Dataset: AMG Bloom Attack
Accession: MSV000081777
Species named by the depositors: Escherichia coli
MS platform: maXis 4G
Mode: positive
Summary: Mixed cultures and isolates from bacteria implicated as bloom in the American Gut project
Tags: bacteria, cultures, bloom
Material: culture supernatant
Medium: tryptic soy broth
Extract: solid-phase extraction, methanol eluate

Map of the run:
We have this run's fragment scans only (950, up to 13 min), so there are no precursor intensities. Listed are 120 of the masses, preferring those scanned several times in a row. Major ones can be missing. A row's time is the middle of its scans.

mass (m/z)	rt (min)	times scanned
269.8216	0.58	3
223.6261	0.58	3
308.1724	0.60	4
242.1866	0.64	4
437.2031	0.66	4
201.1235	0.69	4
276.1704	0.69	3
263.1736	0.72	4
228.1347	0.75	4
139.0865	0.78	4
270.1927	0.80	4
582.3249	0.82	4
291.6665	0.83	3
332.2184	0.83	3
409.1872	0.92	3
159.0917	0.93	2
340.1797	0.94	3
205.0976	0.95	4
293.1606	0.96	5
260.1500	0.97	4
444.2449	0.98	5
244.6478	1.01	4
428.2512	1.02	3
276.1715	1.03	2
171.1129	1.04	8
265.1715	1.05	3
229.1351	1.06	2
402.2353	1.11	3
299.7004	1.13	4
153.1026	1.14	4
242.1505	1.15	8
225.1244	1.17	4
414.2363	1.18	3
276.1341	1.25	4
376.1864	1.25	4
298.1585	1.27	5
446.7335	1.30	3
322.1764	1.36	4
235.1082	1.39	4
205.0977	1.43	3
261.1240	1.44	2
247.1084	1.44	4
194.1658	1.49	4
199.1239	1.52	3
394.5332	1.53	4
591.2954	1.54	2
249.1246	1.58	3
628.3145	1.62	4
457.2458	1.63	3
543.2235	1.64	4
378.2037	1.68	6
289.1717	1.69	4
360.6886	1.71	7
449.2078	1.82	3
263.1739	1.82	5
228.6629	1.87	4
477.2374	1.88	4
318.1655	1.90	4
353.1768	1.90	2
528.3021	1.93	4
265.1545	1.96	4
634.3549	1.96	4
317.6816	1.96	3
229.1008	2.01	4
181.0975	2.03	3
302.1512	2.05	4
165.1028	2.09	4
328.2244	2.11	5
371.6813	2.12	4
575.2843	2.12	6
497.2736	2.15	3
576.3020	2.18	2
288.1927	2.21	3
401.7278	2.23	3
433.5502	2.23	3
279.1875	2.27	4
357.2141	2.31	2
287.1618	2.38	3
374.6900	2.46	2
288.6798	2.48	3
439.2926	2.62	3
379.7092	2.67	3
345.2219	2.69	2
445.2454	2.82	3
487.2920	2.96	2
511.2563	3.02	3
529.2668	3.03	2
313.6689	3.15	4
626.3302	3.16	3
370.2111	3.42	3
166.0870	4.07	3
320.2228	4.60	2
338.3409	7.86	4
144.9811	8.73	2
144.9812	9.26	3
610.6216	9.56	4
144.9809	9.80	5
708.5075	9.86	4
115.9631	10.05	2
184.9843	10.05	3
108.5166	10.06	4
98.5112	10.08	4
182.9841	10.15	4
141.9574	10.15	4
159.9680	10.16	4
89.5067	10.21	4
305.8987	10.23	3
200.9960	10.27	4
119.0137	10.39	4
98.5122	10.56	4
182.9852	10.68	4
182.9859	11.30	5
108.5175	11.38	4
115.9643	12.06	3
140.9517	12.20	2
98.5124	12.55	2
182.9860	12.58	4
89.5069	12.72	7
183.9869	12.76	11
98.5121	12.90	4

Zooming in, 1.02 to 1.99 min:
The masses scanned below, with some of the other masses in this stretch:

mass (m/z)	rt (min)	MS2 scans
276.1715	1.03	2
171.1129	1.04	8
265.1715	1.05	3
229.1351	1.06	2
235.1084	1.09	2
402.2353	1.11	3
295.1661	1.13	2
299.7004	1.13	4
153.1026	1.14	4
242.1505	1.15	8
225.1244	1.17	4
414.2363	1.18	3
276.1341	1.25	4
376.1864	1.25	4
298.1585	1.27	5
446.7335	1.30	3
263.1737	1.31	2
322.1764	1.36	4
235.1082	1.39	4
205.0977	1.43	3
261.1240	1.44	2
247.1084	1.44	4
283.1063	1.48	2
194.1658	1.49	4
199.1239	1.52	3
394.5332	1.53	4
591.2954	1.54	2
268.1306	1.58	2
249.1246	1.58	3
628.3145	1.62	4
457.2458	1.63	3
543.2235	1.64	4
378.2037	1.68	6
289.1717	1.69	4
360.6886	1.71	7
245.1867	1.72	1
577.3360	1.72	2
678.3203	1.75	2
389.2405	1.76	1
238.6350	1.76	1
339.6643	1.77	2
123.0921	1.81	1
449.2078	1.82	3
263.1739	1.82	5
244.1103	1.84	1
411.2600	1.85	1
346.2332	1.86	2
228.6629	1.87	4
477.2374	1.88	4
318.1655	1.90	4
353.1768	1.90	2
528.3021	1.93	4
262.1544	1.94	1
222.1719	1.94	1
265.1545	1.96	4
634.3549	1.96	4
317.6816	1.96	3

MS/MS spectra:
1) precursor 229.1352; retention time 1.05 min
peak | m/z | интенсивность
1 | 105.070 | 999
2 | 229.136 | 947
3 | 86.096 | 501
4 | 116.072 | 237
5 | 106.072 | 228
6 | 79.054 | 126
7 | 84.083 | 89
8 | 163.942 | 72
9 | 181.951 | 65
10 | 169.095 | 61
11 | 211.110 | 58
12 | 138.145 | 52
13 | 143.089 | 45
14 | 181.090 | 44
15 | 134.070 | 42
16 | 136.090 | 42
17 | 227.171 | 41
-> Ion formula probably C14H17N2O+. A better scan would help confirm this.
Fragment ions:
79.054 C6H7+ loss of C8H10N2O
86.096 C5H12N+ loss of C9H5NO
105.070 C8H9+ loss of C6H8N2O
229.136 precursor

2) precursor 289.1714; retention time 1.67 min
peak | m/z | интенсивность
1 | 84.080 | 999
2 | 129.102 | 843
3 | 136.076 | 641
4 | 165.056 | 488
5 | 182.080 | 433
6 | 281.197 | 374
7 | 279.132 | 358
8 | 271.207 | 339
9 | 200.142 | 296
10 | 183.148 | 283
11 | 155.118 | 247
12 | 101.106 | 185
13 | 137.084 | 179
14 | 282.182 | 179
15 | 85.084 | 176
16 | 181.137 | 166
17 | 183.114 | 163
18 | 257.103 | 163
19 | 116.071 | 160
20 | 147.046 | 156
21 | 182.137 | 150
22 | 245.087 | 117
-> Fragments with one fitting formula: 116.071 C5H10NO2+, 101.106 C5H13N2+, 84.080 C5H10N+. Commonly read as 84.080 (lysine or pipecolate immonium), though other structures fit.

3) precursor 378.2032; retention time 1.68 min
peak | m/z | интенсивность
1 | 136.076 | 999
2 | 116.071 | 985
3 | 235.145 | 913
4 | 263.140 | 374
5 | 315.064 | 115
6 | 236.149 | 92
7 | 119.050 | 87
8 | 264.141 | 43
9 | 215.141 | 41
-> Tentatively Tyr-Val-Pro, CC(C)C(NC(=O)C(N)Cc1ccc(O)cc1)C(=O)N1CCCC1C(=O)O or a related isomer (C19H27N3O5, [M+H]+).
Fragment ions:
116.071 C5H10NO2+
119.050 C8H7O+
136.076 C8H10NO+
263.140 C14H19N2O3+ loss of C5H9NO2

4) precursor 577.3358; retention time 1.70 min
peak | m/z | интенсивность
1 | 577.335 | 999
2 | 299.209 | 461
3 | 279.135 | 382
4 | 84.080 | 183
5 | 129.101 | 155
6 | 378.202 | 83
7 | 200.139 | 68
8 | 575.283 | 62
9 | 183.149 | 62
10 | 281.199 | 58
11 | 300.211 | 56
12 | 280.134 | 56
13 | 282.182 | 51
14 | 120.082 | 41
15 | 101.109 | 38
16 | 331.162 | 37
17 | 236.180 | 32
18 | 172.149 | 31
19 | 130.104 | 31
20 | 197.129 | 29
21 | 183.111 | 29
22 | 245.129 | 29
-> Ion C28H45N6O7+, likely [M+H]+ of C28H44N6O7; structure open.
Fragment ions:
84.080 C5H10N+
120.082 C8H10N+
183.149 C10H19N2O+
197.129 C10H17N2O2+
200.139 C9H18N3O2+
245.129 C14H17N2O2+
280.134 C18H18NO2+
378.202 C19H28N3O5+ loss of C9H17N3O2
577.335 precursor

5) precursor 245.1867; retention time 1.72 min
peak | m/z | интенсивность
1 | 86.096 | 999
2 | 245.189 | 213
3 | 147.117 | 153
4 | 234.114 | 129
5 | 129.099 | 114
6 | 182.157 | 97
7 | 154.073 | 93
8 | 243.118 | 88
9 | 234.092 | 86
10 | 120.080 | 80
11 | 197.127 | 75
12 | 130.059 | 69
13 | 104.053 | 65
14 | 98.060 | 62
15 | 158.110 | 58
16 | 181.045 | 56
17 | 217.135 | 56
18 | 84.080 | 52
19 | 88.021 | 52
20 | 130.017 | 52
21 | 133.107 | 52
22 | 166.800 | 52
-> Ion C12H25N2O3+, likely [M+H]+ of C12H24N2O3; structure open.
Fragment ions:
84.080 C5H10N+ loss of C7H15NO3
86.096 C5H12N+ loss of C7H13NO3
98.060 C5H8NO+ loss of C7H17NO2
120.080 C8H10N+
147.117 C11H15+
197.127 C10H17N2O2+

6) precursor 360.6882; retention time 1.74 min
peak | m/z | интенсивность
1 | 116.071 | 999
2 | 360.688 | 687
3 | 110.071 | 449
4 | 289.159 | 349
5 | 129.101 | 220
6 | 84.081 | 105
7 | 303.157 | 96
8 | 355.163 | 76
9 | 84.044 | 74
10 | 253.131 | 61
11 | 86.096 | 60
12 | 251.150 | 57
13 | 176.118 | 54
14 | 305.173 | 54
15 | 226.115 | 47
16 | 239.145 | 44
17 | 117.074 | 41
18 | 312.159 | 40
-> Fragments with one fitting formula: 116.071 C5H10NO2+, 86.096 C5H12N+, 84.081 C5H10N+.

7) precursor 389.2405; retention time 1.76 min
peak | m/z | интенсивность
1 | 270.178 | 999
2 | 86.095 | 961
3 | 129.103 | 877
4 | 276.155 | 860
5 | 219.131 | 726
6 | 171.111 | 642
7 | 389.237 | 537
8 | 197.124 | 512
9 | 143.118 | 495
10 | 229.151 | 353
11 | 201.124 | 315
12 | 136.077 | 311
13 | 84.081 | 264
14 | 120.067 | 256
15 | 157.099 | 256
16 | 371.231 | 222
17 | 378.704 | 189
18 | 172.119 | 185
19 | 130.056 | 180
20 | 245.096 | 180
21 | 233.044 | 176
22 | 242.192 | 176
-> Ion C17H33N4O6+, likely [M+H]+ of C17H32N4O6; structure open.
Fragment ions:
84.081 C5H10N+
86.095 C5H12N+
129.103 C6H13N2O+
136.077 C8H10NO+
143.118 C7H15N2O+
157.099 C12H13+
171.111 C8H15N2O2+
197.124 C5H17N4O4+ loss of C12H16O2
201.124 C9H17N2O3+ loss of C8H16N2O3
276.155 C11H22N3O5+ loss of C6H11NO
371.231 C17H31N4O5+ loss of H2O
389.237 precursor

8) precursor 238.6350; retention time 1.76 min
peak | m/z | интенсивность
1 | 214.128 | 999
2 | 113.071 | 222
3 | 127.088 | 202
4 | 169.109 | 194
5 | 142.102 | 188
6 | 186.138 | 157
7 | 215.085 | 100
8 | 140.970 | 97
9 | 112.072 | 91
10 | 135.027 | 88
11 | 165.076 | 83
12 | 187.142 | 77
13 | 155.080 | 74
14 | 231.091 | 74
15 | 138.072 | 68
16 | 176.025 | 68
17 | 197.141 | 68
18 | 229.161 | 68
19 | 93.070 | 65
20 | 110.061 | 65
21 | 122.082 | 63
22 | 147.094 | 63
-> Unassigned.

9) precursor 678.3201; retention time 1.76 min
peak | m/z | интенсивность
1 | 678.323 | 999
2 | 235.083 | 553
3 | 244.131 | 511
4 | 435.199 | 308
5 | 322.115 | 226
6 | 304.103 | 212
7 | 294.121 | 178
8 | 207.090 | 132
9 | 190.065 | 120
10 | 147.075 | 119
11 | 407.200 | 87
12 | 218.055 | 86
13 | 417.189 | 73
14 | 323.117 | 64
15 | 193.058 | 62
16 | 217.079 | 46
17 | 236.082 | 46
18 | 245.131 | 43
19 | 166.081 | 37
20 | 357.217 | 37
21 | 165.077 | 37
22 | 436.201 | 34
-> Ion formula probably C29H44N9O10+.
Fragment ions:
165.077 C7H9N4O+
166.081 C4H12N3O4+
190.065 C14H8N+
207.090 C14H11N2+
218.055 C10H8N3O3+
236.082 C14H10N3O+
678.323 precursor

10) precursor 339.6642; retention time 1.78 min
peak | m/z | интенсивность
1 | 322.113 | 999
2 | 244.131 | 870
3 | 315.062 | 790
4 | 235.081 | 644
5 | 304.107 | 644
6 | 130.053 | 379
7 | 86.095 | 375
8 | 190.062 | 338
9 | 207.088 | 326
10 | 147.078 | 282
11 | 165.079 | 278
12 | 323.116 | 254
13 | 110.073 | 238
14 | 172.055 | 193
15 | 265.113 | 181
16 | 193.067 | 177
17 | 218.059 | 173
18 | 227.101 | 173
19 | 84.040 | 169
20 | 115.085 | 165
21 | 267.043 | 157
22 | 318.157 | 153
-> Fragments with one fitting formula: 115.085 C5H11N2O+, 86.095 C5H12N+. Commonly read as 86.095 (leucine or isoleucine immonium), though other structures fit.

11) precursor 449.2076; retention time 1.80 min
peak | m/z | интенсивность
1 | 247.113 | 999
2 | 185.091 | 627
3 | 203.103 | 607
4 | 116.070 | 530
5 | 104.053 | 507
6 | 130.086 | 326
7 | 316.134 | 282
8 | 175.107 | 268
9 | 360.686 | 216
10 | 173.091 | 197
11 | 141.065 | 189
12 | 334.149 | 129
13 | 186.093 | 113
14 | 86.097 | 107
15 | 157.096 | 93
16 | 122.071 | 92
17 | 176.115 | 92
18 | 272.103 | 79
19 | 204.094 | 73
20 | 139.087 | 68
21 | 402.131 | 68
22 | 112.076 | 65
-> Likely CSCCC(NC(=O)C(NC(=O)C(N)C(C)O)C(C)O)C(=O)N1CCCC1C(=O)O or a close isomer (C18H32N4O7S, [M+H]+).
Fragment ions:
86.097 C5H12N+
104.053 C4H10NS+
112.076 C6H10NO+
116.070 C5H10NO2+
122.071 C6H8N3+
130.086 C6H12NO2+
139.087 C7H11N2O+
141.065 C6H9N2O2+
157.096 C7H13N2O2+
173.091 C7H13N2O3+
175.107 C7H15N2O3+
185.091 C8H13N2O3+
203.103 C8H15N2O4+
247.113 C15H19OS+

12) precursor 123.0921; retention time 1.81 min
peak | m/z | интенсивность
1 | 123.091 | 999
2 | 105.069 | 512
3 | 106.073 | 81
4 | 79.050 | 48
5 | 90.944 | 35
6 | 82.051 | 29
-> Ion C7H11N2+, likely [M+H]+ of C7H10N2; structure open.

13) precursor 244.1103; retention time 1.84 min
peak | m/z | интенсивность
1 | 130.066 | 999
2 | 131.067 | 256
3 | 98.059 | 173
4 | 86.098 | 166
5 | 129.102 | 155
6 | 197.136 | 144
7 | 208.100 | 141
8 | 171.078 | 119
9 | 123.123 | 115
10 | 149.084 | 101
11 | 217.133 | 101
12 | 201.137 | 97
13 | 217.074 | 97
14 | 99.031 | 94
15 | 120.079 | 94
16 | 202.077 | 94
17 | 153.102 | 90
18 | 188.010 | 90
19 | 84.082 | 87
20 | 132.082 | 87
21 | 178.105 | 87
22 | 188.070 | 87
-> Ion formula probably C13H14N3O2+. A better scan would help confirm this.
Fragment ions:
84.082 C5H10N+ loss of C8H4N2O2
98.059 C5H8NO+ loss of C8H6N2O
120.079 C8H10N+ loss of C5H4N2O2
130.066 C9H8N+ loss of C4H6N2O2
188.070 C11H10NO2+ loss of C2H4N2

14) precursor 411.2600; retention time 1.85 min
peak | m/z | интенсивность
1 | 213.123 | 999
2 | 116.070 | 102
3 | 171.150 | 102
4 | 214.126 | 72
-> Likely CC(C)C(N)C(=O)NC(C(=O)N1CCCC1C(=O)N1CCCC1C(=O)O)C(C)C or a close isomer (C20H34N4O5, [M+H]+).
Fragment ions:
116.070 C5H10NO2+
171.150 C9H19N2O+
213.123 C10H17N2O3+ loss of C10H18N2O2

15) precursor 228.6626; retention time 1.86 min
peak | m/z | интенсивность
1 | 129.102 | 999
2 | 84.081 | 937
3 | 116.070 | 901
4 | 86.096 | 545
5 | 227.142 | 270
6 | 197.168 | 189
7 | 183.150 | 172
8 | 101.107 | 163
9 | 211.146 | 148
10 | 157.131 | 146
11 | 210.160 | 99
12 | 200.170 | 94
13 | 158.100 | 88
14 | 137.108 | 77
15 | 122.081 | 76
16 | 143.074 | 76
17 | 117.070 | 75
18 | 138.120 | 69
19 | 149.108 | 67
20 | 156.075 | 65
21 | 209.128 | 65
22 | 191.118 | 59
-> No confident match or formula.

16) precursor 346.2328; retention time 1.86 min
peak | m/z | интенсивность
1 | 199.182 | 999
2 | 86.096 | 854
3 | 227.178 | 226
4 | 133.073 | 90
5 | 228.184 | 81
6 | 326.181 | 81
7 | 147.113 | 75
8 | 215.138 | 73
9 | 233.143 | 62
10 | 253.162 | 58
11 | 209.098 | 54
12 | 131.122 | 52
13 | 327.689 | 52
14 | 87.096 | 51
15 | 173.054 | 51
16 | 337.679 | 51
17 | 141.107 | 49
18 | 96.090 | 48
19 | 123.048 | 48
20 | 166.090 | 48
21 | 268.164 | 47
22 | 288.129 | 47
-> Ion C16H32N3O5+, likely [M+H]+ of C16H31N3O5; structure open. A better scan would help confirm this.
Candidates for C16H31N3O5 [M+H]+, with the chance of each:
Ile-Ile-Thr, CCC(C)C(N)C(=O)NC(C(=O)NC(C(=O)O)C(C)O)C(C)CC 10%
Leu-Ile-Thr, CCC(C)C(NC(=O)C(N)CC(C)C)C(=O)NC(C(=O)O)C(C)O 6%
Ile-Leu-Thr, CCC(C)C(N)C(=O)NC(CC(C)C)C(=O)NC(C(=O)O)C(C)O 5%
Leu-Leu-Thr, CC(C)CC(N)C(=O)NC(CC(C)C)C(=O)NC(C(=O)O)C(C)O 4%
something else 75%
Fragment ions:
86.096 C5H12N+
147.113 C6H15N2O2+ loss of C10H17NO3
173.054 C6H9N2O4+ loss of C10H23NO
199.182 C11H23N2O+ loss of C5H9NO4
215.138 C10H19N2O3+ loss of C6H13NO2
268.164 C13H22N3O3+

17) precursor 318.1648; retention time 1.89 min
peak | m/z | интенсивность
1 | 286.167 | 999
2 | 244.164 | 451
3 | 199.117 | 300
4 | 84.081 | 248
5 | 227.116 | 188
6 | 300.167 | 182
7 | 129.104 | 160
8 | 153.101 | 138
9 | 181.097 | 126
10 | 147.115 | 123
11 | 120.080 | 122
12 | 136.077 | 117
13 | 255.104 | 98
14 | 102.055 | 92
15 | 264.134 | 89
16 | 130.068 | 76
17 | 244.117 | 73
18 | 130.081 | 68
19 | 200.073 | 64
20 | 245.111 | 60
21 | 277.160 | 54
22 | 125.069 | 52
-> Losses from the precursor: C2H2O3 to 244.164. Fragments with one fitting formula: 129.104 C6H13N2O+, 102.055 C4H8NO2+, 84.081 C5H10N+. Commonly read as 84.081 (lysine or pipecolate immonium), though other structures fit.

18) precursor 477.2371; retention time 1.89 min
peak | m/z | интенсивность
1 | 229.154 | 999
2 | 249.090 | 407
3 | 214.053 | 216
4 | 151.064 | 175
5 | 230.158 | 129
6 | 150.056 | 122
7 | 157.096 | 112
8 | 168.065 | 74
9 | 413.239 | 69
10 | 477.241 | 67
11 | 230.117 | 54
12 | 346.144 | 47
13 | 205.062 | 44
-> Ion C20H37N4O7S+, likely [M+H]+ of C20H36N4O7S; structure open. Likely class: Polypeptides.
Candidates for C20H36N4O7S [M+H]+, with the chance of each:
CCC(C)C(NC(=O)C1CCCN1C(=O)C(CCS(C)=O)NC(=O)C(N)C(C)O)C(=O)O (in silico) 8%
CC(C)CC(NC(=O)C1CCCN1C(=O)C(CCS(C)=O)NC(=O)C(N)C(C)O)C(=O)O (in silico) 3%
something else 89%
Fragment ions:
157.096 C7H13N2O2+
168.065 C8H10NO3+
214.053 C9H12NO3S+
229.154 C11H21N2O3+
230.117 C14H16NO2+
477.241 precursor

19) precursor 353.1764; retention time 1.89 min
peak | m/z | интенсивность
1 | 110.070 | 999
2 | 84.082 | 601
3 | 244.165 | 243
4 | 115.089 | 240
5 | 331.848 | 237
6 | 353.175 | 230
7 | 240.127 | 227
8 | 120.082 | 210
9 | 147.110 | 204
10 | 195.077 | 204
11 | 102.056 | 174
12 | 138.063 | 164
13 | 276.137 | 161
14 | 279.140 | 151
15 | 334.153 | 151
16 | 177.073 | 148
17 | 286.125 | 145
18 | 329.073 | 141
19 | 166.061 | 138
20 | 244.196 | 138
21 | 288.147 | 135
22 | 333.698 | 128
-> Fragments with one fitting formula: 102.056 C4H8NO2+, 84.082 C5H10N+. Commonly read as 84.082 (lysine or pipecolate immonium), though other structures fit.

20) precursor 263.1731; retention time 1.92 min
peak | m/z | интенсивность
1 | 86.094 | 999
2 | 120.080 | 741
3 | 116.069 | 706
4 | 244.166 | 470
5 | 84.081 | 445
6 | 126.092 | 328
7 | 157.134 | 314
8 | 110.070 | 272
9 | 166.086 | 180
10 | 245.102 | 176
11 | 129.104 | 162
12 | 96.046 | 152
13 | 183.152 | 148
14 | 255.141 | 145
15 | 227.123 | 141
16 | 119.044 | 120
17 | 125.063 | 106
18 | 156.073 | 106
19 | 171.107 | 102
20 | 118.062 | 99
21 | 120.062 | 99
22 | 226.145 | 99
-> Ion formula probably C15H23N2O2+. A better scan would help confirm this. Much of the strong signal is not assigned to this ion.

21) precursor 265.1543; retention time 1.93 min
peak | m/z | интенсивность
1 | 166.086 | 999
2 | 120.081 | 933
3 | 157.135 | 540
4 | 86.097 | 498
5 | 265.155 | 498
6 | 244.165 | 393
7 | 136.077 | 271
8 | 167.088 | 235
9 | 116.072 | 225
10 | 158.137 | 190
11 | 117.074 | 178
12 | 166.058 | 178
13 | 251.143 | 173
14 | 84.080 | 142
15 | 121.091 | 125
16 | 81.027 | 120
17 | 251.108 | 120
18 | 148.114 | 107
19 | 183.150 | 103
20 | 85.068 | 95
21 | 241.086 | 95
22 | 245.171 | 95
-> Ion C14H21N2O3+, likely [M+H]+ of C14H20N2O3; structure open. A better scan would help confirm this.
Fragment ions:
84.080 C5H10N+ loss of C9H11NO3
86.097 C5H12N+ loss of C9H9NO3
120.081 C8H10N+ loss of C6H11NO3
157.135 C8H17N2O+ loss of C6H4O2
166.086 C9H12NO2+ loss of C5H9NO
183.150 C10H19N2O+ loss of C4H2O2
265.155 precursor

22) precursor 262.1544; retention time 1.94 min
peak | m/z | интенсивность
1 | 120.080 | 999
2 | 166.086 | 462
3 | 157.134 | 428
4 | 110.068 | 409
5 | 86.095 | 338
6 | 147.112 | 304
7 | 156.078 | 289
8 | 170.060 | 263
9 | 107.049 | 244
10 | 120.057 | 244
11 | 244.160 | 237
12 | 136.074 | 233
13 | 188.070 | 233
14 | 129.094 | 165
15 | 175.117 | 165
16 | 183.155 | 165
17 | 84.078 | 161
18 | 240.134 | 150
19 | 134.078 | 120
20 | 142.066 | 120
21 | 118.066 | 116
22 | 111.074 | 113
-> Candidate ion formulas, none certain: C14H20N3O2+, score 0.29. Fragments with one fitting formula: 86.095 C5H12N+. Commonly read as 86.095 (leucine or isoleucine immonium), though other structures fit.

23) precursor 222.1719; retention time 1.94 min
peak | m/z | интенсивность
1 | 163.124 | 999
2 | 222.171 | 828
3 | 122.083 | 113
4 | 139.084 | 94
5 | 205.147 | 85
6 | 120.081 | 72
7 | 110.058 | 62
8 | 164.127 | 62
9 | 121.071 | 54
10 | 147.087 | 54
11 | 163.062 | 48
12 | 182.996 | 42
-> Ion C11H20N5+, likely [M+H]+ of C11H19N5; structure open. A better scan would help confirm this.
Fragment ions:
120.081 C8H10N+ loss of C3H10N4
163.124 C10H15N2+ loss of CH5N3
222.171 precursor

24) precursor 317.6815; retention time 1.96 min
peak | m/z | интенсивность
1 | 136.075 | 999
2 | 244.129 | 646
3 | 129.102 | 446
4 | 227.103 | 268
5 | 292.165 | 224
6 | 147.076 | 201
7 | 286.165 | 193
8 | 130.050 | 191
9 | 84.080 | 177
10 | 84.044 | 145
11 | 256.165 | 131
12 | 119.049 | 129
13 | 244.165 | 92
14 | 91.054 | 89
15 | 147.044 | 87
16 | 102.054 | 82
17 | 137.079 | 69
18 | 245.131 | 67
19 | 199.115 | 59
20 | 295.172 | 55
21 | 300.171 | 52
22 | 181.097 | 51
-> Fragments with one fitting formula: 102.054 C4H8NO2+, 84.080 C5H10N+. Commonly read as 84.080 (lysine or pipecolate immonium), though other structures fit.

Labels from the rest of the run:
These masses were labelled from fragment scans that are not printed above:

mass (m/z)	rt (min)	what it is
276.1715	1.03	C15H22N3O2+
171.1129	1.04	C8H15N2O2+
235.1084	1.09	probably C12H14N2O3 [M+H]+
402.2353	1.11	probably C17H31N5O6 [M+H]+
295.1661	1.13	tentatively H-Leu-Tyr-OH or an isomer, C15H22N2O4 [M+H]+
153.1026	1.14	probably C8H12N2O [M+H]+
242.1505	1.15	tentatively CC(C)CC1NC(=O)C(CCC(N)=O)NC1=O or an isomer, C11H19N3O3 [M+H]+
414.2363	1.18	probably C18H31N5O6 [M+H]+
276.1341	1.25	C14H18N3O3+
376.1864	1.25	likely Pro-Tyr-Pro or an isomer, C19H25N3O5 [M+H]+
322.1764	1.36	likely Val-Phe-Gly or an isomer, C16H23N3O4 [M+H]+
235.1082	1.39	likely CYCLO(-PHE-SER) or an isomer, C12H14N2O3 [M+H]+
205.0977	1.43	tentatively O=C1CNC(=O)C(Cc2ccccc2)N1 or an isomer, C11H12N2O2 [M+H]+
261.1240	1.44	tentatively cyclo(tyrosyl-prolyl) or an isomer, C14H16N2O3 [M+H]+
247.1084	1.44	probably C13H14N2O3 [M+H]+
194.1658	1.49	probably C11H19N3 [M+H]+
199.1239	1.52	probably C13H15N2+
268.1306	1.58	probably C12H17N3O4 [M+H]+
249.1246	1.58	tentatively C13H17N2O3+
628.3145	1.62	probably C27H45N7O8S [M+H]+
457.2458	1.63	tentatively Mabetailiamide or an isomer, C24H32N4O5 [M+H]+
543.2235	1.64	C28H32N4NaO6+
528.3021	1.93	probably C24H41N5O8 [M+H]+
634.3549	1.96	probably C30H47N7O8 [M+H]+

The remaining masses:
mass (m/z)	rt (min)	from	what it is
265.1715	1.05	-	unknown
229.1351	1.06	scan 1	tentatively C14H17N2O+
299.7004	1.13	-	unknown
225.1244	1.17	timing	probably [M+H-NH3]+ of the molecule that gives 242.1505 (tentatively CC(C)CC1NC(=O)C(CCC(N)=O)NC1=O or an isomer)
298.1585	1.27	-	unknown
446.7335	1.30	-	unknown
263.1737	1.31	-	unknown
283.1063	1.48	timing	probably [M+Na]+ of the molecule that gives 261.1240 (tentatively cyclo(tyrosyl-prolyl) or an isomer)
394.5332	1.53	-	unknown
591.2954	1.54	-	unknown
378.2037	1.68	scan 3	tentatively Tyr-Val-Pro or an isomer, C19H27N3O5 [M+H]+
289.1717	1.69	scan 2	unknown
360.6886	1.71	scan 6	unknown
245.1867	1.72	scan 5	probably C12H24N2O3 [M+H]+
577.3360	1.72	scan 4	probably C28H44N6O7 [M+H]+
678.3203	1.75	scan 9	tentatively C29H44N9O10+
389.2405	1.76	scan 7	probably C17H32N4O6 [M+H]+
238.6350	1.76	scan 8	unknown
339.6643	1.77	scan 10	unknown
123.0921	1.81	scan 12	probably C7H10N2 [M+H]+
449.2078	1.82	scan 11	likely CSCCC(NC(=O)C(NC(=O)C(N)C(C)O)C(C)O)C(=O)N1CCCC1C(=O)O or an isomer, C18H32N4O7S [M+H]+
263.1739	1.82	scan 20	tentatively C15H23N2O2+ (the spectrum may be mixed)
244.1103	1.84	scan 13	tentatively C13H14N3O2+
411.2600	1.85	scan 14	likely CC(C)C(N)C(=O)NC(C(=O)N1CCCC1C(=O)N1CCCC1C(=O)O)C(C)C or an isomer, C20H34N4O5 [M+H]+
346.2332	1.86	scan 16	probably C16H31N3O5 [M+H]+
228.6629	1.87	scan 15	unknown
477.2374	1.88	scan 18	probably C20H36N4O7S [M+H]+
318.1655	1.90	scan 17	unknown
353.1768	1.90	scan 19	unknown
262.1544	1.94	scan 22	unknown
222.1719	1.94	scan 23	probably C11H19N5 [M+H]+
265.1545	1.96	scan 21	probably C14H20N2O3 [M+H]+
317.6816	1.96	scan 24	unknown

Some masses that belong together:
- At 1.15 min, 2 masses probably come from one molecule, tentatively CC(C)CC1NC(=O)C(CCC(N)=O)NC1=O or an isomer (C11H19N3O3): 242.1505 [M+H]+ and 225.1244 [M+H-NH3]+.
- At 1.44 min, 2 masses probably come from one molecule, tentatively cyclo(tyrosyl-prolyl) or an isomer (C14H16N2O3): 261.1240 [M+H]+ and 283.1063 [M+Na]+.